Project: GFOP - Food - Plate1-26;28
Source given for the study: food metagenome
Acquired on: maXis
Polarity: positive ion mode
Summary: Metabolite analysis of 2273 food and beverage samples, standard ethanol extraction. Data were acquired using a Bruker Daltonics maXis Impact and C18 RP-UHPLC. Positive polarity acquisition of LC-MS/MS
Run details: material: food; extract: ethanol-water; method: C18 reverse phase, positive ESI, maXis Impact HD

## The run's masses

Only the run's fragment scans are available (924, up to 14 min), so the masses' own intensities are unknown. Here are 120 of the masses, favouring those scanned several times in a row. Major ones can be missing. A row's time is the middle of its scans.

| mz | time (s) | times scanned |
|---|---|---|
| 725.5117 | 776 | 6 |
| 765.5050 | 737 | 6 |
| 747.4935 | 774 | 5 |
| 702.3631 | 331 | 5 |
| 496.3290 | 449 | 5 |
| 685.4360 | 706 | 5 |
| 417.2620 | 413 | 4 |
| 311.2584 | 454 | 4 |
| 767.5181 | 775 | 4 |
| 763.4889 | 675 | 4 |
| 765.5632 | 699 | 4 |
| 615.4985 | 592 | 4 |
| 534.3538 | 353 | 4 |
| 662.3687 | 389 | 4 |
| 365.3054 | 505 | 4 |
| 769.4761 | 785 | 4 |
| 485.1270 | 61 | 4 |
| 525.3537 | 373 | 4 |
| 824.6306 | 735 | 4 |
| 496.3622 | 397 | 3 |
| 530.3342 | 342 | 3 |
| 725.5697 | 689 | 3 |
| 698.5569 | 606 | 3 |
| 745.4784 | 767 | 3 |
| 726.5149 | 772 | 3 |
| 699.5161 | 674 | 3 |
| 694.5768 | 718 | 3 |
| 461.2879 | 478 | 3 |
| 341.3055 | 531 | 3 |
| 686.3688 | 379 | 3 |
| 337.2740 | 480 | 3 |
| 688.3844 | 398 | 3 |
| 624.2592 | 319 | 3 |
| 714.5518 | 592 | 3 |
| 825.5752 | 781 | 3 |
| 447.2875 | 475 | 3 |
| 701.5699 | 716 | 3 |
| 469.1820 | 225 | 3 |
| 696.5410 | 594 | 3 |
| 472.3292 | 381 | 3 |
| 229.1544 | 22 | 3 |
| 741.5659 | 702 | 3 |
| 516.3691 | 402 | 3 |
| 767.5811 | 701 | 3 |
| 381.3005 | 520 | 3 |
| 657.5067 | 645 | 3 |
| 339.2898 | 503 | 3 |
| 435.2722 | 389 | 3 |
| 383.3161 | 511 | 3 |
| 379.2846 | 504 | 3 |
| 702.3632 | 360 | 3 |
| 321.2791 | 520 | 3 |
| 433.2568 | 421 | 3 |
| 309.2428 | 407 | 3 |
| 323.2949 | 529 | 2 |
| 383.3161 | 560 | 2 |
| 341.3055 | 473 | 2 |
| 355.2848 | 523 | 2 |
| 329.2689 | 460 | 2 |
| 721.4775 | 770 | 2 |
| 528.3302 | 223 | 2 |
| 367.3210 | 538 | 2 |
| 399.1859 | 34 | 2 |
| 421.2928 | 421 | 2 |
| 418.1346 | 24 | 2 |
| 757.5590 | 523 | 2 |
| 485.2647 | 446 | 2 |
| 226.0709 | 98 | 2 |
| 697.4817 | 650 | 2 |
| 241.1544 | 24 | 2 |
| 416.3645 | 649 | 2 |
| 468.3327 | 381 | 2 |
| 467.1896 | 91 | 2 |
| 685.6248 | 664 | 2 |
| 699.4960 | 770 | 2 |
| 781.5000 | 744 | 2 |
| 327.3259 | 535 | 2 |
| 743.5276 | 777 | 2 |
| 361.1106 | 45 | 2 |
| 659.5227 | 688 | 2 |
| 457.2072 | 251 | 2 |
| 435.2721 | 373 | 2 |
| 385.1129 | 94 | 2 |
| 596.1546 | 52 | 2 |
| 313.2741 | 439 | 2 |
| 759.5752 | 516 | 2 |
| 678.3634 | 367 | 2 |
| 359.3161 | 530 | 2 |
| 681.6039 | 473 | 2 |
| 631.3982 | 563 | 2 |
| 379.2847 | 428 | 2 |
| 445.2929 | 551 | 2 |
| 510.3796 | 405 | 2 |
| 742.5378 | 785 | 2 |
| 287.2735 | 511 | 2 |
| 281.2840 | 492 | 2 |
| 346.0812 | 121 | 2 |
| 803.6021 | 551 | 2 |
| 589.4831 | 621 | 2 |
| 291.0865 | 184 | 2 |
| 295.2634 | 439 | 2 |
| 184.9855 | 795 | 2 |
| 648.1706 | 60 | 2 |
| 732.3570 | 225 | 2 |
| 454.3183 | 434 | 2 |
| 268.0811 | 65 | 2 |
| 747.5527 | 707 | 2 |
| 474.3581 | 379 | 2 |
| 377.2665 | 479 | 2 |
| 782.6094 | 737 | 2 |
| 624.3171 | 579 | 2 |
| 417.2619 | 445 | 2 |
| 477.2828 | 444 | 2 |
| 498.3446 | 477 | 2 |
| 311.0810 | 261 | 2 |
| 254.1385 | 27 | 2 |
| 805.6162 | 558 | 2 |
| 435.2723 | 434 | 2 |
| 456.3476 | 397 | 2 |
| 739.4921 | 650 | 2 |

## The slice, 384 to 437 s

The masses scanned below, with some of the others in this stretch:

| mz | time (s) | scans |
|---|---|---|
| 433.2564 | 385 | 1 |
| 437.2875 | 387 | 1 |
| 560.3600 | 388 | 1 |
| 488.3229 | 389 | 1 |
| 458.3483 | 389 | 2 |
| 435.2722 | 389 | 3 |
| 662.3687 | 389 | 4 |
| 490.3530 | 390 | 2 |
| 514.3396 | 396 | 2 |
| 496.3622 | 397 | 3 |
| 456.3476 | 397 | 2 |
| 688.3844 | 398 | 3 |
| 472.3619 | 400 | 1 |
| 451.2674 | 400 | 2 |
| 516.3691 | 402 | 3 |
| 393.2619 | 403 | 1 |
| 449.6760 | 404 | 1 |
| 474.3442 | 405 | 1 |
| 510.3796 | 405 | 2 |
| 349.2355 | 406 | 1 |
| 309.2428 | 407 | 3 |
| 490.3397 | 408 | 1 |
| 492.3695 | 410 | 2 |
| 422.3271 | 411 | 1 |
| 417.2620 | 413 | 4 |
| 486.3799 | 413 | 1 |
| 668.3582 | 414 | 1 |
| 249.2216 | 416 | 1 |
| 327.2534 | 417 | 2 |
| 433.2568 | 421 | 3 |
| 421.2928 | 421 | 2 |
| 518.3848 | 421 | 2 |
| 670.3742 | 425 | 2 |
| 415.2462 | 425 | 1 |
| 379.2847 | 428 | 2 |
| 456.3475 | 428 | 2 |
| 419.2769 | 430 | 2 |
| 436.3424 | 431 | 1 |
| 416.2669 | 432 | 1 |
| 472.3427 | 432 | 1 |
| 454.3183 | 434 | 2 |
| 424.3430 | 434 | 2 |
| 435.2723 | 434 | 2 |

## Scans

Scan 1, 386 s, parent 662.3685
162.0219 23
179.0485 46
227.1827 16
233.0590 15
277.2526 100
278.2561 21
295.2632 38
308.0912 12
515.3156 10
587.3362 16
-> Neutral losses: C2H5NO2 to 587.3362.

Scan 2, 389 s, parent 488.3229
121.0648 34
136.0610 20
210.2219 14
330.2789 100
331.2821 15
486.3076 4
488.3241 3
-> Small ions: 121.0648 C8H9O+. Tentative formulas, best first: C25H46NO8+ 0.33.

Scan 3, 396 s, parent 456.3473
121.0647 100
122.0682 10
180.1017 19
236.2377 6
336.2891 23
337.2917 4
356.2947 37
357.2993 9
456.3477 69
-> C29H46NO3+; most likely C29H45NO3 as [M+H]+. No structure assigned.
Peak formulas, by exact mass:
- 456.3477 = C29H46NO3+ (precursor)
- 356.2947 = C24H38NO+
- 336.2891 = C21H38NO2+
- 236.2377 = C16H30N+
- 180.1017 = C10H14NO2+
- 121.0647 = C8H9O+

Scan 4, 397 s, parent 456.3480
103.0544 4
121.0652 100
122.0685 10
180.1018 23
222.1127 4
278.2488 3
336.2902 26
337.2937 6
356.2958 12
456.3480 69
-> C29H46NO3+; most likely C29H45NO3 as [M+H]+. No structure assigned.
Peak formulas, by exact mass:
- 456.3480 = C29H46NO3+ (precursor)
- 356.2958 = C24H38NO+
- 336.2902 = C21H38NO2+
- 180.1018 = C10H14NO2+
- 121.0652 = C8H9O+

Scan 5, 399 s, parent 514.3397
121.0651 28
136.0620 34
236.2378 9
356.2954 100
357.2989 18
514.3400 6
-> Small ions: 136.0620 C5H6N5+, 121.0651 C8H9O+.

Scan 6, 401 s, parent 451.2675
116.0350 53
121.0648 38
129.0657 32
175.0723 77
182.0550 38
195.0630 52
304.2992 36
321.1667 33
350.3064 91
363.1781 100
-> Tentative composition C23H40NaO7+. A better scan would help confirm this.

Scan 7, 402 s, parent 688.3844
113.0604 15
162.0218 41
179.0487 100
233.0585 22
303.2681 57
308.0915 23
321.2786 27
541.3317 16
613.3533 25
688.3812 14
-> Neutral losses: C2H5NO2 to 613.3533. Small ions: 113.0604 C6H9O2+.

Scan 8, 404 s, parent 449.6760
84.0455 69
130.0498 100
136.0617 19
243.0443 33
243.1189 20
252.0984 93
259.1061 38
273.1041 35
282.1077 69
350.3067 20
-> Small ions: 130.0498 C5H8NO3+.

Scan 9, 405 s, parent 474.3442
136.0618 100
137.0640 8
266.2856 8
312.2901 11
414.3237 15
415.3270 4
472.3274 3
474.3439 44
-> Tentative composition C26H44N5O3+.
Peak formulas, by exact mass:
- 474.3439 = C26H44N5O3+ (precursor)
- 414.3237 = C24H40N5O+ loss of C2H4O2
- 312.2901 = C19H38NO2+
- 266.2856 = C18H36N+
- 136.0618 = C5H6N5+

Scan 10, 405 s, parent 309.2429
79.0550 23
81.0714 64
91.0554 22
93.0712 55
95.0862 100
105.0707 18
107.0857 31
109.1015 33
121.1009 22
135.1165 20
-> Ion formula C19H33O3+; adduct and structure open. A better scan would help confirm this.
Peak formulas, by exact mass:
- 135.1165 = C10H15+
- 121.1009 = C9H13+
- 109.1015 = C8H13+
- 107.0857 = C8H11+
- 105.0707 = C8H9+
- 95.0862 = C7H11+
- 91.0554 = C7H7+
- 79.0550 = C6H7+

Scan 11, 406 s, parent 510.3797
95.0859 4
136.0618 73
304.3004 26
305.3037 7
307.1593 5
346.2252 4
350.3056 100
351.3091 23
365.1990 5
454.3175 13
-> Neutral losses: C4H8 to 454.3175. Small ions: 136.0618 C5H6N5+.

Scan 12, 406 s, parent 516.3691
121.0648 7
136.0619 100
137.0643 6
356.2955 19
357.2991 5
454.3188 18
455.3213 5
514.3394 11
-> Small ions: 136.0619 C5H6N5+, 121.0648 C8H9O+.

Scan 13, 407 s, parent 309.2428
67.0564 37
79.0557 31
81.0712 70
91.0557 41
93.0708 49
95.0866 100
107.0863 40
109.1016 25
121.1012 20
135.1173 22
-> Ion formula C19H33O3+; adduct and structure open. A better scan would help confirm this.
Peak formulas, by exact mass:
- 135.1173 = C10H15+
- 121.1012 = C9H13+
- 109.1016 = C8H13+
- 107.0863 = C8H11+
- 95.0866 = C7H11+
- 93.0708 = C7H9+

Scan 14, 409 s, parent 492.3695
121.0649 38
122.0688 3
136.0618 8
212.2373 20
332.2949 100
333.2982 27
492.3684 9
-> Small ions: 136.0618 C5H6N5+, 121.0649 C8H9O+. Tentative formulas, best first: C30H46N5O+ 0.10.

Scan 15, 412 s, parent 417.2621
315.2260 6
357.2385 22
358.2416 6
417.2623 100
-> Ion formula C23H38NaO5+; adduct and structure open. A better scan would help confirm this.

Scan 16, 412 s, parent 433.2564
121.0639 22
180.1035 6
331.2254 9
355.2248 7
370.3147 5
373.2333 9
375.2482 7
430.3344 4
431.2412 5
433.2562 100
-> Ion formula C23H38NaO6+; adduct and structure open. A better scan would help confirm this.

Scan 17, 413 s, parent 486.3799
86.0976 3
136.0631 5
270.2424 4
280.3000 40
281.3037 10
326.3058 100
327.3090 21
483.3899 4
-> Tentative composition C27H52NO6+.
Peak formulas, by exact mass:
- 326.3058 = C20H40NO2+
- 280.3000 = C19H38N+
- 270.2424 = C16H32NO2+

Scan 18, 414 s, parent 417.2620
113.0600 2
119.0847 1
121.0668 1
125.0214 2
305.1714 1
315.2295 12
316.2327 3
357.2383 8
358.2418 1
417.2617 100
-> Ion formula C23H38NaO5+; adduct and structure open. A better scan would help confirm this.
Peak formulas, by exact mass:
- 417.2617 = C23H38NaO5+ (precursor)
- 315.2295 = C19H32NaO2+
- 125.0214 = C4H6NaO3+
- 113.0600 = C6H9O2+
Chance of each structure for C23H38O5 [M+Na]+:
- CC(=O)OC1CC2C3CCC4CC(O)C(O)CC4(C)C3CCC2(C)C1C(C)O (0.06)
- COC(=O)CC(C)CCC1(C)C(C)CCC2(C)C(CO)=CC(OC(C)=O)CC21 (in silico) (0.05)
- other (0.89)

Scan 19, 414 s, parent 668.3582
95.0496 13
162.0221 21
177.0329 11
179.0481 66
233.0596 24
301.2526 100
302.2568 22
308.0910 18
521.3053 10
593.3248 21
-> Tentative composition C33H54N3O9S+.
Peak formulas, by exact mass:
- 593.3248 = C31H49N2O7S+ loss of C2H5NO2
- 521.3053 = C28H45N2O5S+
- 308.0910 = C10H18N3O6S+
- 301.2526 = C21H33O+
- 162.0221 = C5H8NO3S+
- 95.0496 = C6H7O+

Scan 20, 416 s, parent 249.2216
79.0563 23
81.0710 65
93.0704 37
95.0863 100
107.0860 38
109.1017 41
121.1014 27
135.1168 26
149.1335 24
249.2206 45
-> Ion formula C17H29O+; adduct and structure open.
Peak formulas, by exact mass:
- 249.2206 = C17H29O+ (precursor)
- 149.1335 = C11H17+
- 135.1168 = C10H15+
- 121.1014 = C9H13+
- 109.1017 = C8H13+
- 107.0860 = C8H11+
- 95.0863 = C7H11+
- 93.0704 = C7H9+
- 81.0710 = C6H9+

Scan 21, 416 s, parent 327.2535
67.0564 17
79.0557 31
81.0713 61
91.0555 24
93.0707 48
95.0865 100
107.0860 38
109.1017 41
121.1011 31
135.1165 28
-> C19H35O4+; most likely C19H34O4 as [M+H]+. No structure assigned.
Peak formulas, by exact mass:
- 135.1165 = C10H15+
- 121.1011 = C9H13+
- 109.1017 = C8H13+
- 107.0860 = C8H11+
- 95.0865 = C7H11+
- 93.0707 = C7H9+

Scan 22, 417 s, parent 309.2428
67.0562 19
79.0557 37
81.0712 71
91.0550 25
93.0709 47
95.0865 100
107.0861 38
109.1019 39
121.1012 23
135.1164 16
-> Ion formula C19H33O3+; adduct and structure open.
Peak formulas, by exact mass:
- 135.1164 = C10H15+
- 121.1012 = C9H13+
- 109.1019 = C8H13+
- 107.0861 = C8H11+
- 95.0865 = C7H11+
- 93.0709 = C7H9+
- 91.0550 = C7H7+
Chance of each structure for C19H34O4 [M+H-H2O]+:
- Avocadyne Acetate, C#CCCCCCCCCCCCC(O)CC(O)COC(C)=O (0.11)
- other (0.89)

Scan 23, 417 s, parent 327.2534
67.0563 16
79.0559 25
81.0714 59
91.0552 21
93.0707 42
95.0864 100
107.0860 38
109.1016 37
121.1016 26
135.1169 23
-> C19H35O4+; most likely C19H34O4 as [M+H]+. No structure assigned. Class: Fatty Acyls.
Peak formulas, by exact mass:
- 135.1169 = C10H15+
- 121.1016 = C9H13+
- 109.1016 = C8H13+
- 107.0860 = C8H11+
- 95.0864 = C7H11+
- 93.0707 = C7H9+
- 91.0552 = C7H7+

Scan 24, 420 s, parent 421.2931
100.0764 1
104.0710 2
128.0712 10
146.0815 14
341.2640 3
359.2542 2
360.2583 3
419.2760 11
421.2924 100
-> Small ions: 146.0815 C6H12NO3+, 128.0712 C6H10NO2+, 104.0710 C4H10NO2+, 100.0764 C5H10NO+.

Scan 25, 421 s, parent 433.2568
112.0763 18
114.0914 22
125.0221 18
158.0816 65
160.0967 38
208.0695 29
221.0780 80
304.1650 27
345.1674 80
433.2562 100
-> Tentative composition C23H38NaO6+. A better scan would help confirm this.

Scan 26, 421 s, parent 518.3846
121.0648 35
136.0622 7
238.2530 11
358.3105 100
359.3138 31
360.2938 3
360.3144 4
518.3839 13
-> Small ions: 136.0622 C5H6N5+, 121.0648 C8H9O+.

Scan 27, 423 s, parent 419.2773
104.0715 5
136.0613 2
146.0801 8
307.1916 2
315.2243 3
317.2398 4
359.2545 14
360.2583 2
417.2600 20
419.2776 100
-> Ion formula C23H40NaO5+; adduct and structure open. A better scan would help confirm this.

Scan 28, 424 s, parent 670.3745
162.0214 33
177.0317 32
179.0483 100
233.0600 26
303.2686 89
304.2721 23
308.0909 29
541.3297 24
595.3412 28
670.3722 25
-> No confident match or formula.

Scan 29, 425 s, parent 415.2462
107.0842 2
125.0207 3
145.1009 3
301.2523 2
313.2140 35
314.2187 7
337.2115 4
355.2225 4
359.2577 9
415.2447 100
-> C23H36NaO5+; most likely C23H36O5 as [M+Na]+. No structure assigned.
Peak formulas, by exact mass:
- 415.2447 = C23H36NaO5+ (precursor)
- 313.2140 = C19H30NaO2+
- 301.2523 = C21H33O+
- 145.1009 = C11H13+
- 125.0207 = C4H6NaO3+

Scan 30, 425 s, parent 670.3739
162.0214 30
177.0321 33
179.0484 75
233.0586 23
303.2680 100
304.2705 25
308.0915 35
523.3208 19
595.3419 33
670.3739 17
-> Neutral losses: C2H5NO2 to 595.3419.

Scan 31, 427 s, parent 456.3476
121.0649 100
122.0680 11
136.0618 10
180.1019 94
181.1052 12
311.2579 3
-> Tentative composition C29H46NO3+.
Peak formulas, by exact mass:
- 180.1019 = C10H14NO2+
- 121.0649 = C8H9O+

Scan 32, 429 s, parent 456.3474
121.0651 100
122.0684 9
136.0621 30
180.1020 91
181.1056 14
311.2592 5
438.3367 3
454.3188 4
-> Tentative composition C29H46NO3+.
Peak formulas, by exact mass:
- 311.2592 = C19H35O3+
- 180.1020 = C10H14NO2+
- 121.0651 = C8H9O+

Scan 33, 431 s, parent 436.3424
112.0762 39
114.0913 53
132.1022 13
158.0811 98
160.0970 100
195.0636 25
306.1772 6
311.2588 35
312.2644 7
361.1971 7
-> Tentative composition C26H46NO4+.
Peak formulas, by exact mass:
- 311.2588 = C19H35O3+
- 160.0970 = C7H14NO3+
- 158.0811 = C7H12NO3+
- 132.1022 = C6H14NO2+
- 114.0913 = C6H12NO+
- 112.0762 = C6H10NO+

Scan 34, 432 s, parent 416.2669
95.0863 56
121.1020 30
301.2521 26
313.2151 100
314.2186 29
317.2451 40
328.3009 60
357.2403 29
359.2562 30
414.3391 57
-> Small ions: 121.1020 C9H13+, 95.0863 C7H11+.

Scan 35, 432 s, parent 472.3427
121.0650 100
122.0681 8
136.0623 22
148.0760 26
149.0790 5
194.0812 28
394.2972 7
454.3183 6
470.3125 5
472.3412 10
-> Ion formula C29H46NO4+; adduct and structure open.
Peak formulas, by exact mass:
- 472.3412 = C29H46NO4+ (precursor)
- 394.2972 = C23H40NO4+ loss of C6H6
- 194.0812 = C10H12NO3+
- 148.0760 = C9H10NO+
- 121.0650 = C8H9O+

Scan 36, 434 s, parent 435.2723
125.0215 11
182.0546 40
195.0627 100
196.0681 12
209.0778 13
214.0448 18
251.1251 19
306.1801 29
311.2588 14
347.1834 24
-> Tentative composition C23H40NaO6+. A better scan would help confirm this.
Peak formulas, by exact mass:
- 347.1834 = C18H28NaO5+ loss of C5H12O
- 311.2588 = C19H35O3+
- 251.1251 = C12H20NaO4+
- 195.0627 = C8H12NaO4+
- 125.0215 = C4H6NaO3+

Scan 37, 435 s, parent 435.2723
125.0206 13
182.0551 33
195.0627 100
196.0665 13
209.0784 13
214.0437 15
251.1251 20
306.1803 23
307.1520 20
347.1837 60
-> Tentative composition C23H40NaO6+. A better scan would help confirm this.
Peak formulas, by exact mass:
- 347.1837 = C18H28NaO5+ loss of C5H12O
- 307.1520 = C15H24NaO5+
- 251.1251 = C12H20NaO4+
- 209.0784 = C9H14NaO4+
- 195.0627 = C8H12NaO4+
- 125.0206 = C4H6NaO3+

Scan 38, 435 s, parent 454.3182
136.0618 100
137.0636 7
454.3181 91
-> Tentative composition C25H44NO6+. A better scan would help confirm this.

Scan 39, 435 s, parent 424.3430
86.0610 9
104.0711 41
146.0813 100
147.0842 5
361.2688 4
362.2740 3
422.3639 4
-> Tentative composition C25H46NO4+. A better scan would help confirm this.
Peak formulas, by exact mass:
- 146.0813 = C6H12NO3+
- 104.0711 = C4H10NO2+
- 86.0610 = C4H8NO+

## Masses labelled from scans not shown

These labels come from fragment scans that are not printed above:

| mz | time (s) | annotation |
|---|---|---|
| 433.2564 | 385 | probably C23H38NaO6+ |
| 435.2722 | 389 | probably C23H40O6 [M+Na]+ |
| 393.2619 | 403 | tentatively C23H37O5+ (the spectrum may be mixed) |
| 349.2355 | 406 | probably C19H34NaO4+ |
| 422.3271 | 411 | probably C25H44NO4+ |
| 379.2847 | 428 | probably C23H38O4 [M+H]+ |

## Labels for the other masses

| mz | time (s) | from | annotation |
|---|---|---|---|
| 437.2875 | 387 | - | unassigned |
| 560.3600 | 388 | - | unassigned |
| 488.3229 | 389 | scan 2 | unassigned |
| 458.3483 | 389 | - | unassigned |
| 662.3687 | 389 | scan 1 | unassigned |
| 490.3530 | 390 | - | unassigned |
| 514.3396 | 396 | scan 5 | unassigned |
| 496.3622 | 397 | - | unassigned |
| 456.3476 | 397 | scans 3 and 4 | probably C29H45NO3 [M+H]+ |
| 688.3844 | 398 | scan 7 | unassigned |
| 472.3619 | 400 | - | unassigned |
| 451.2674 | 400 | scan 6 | tentatively C23H40NaO7+ |
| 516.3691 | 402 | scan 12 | unassigned |
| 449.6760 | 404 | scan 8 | unassigned |
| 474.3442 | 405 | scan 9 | tentatively C26H44N5O3+ |
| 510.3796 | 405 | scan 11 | unassigned |
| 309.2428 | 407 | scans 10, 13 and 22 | probably C19H33O3+ |
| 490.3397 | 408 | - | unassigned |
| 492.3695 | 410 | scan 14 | unassigned |
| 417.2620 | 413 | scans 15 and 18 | probably C23H38NaO5+ |
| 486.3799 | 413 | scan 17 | tentatively C27H52NO6+ |
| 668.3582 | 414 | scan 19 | tentatively C33H54N3O9S+ |
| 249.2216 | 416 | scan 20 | C17H29O+ |
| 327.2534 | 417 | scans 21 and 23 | probably C19H34O4 [M+H]+ |
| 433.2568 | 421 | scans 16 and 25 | probably C23H38NaO6+ |
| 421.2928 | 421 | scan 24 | unassigned |
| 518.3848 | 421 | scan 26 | unassigned |
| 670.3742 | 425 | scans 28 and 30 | unassigned |
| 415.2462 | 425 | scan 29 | probably C23H36O5 [M+Na]+ |
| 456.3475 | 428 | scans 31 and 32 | tentatively C29H46NO3+ |
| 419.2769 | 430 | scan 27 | probably C23H40NaO5+ |
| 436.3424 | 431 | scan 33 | tentatively C26H46NO4+ |
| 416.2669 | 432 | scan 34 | unassigned |
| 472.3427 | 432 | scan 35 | C29H46NO4+ |
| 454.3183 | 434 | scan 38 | tentatively C25H44NO6+ |
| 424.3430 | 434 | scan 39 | tentatively C25H46NO4+ |
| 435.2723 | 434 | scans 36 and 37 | tentatively C23H40NaO6+ |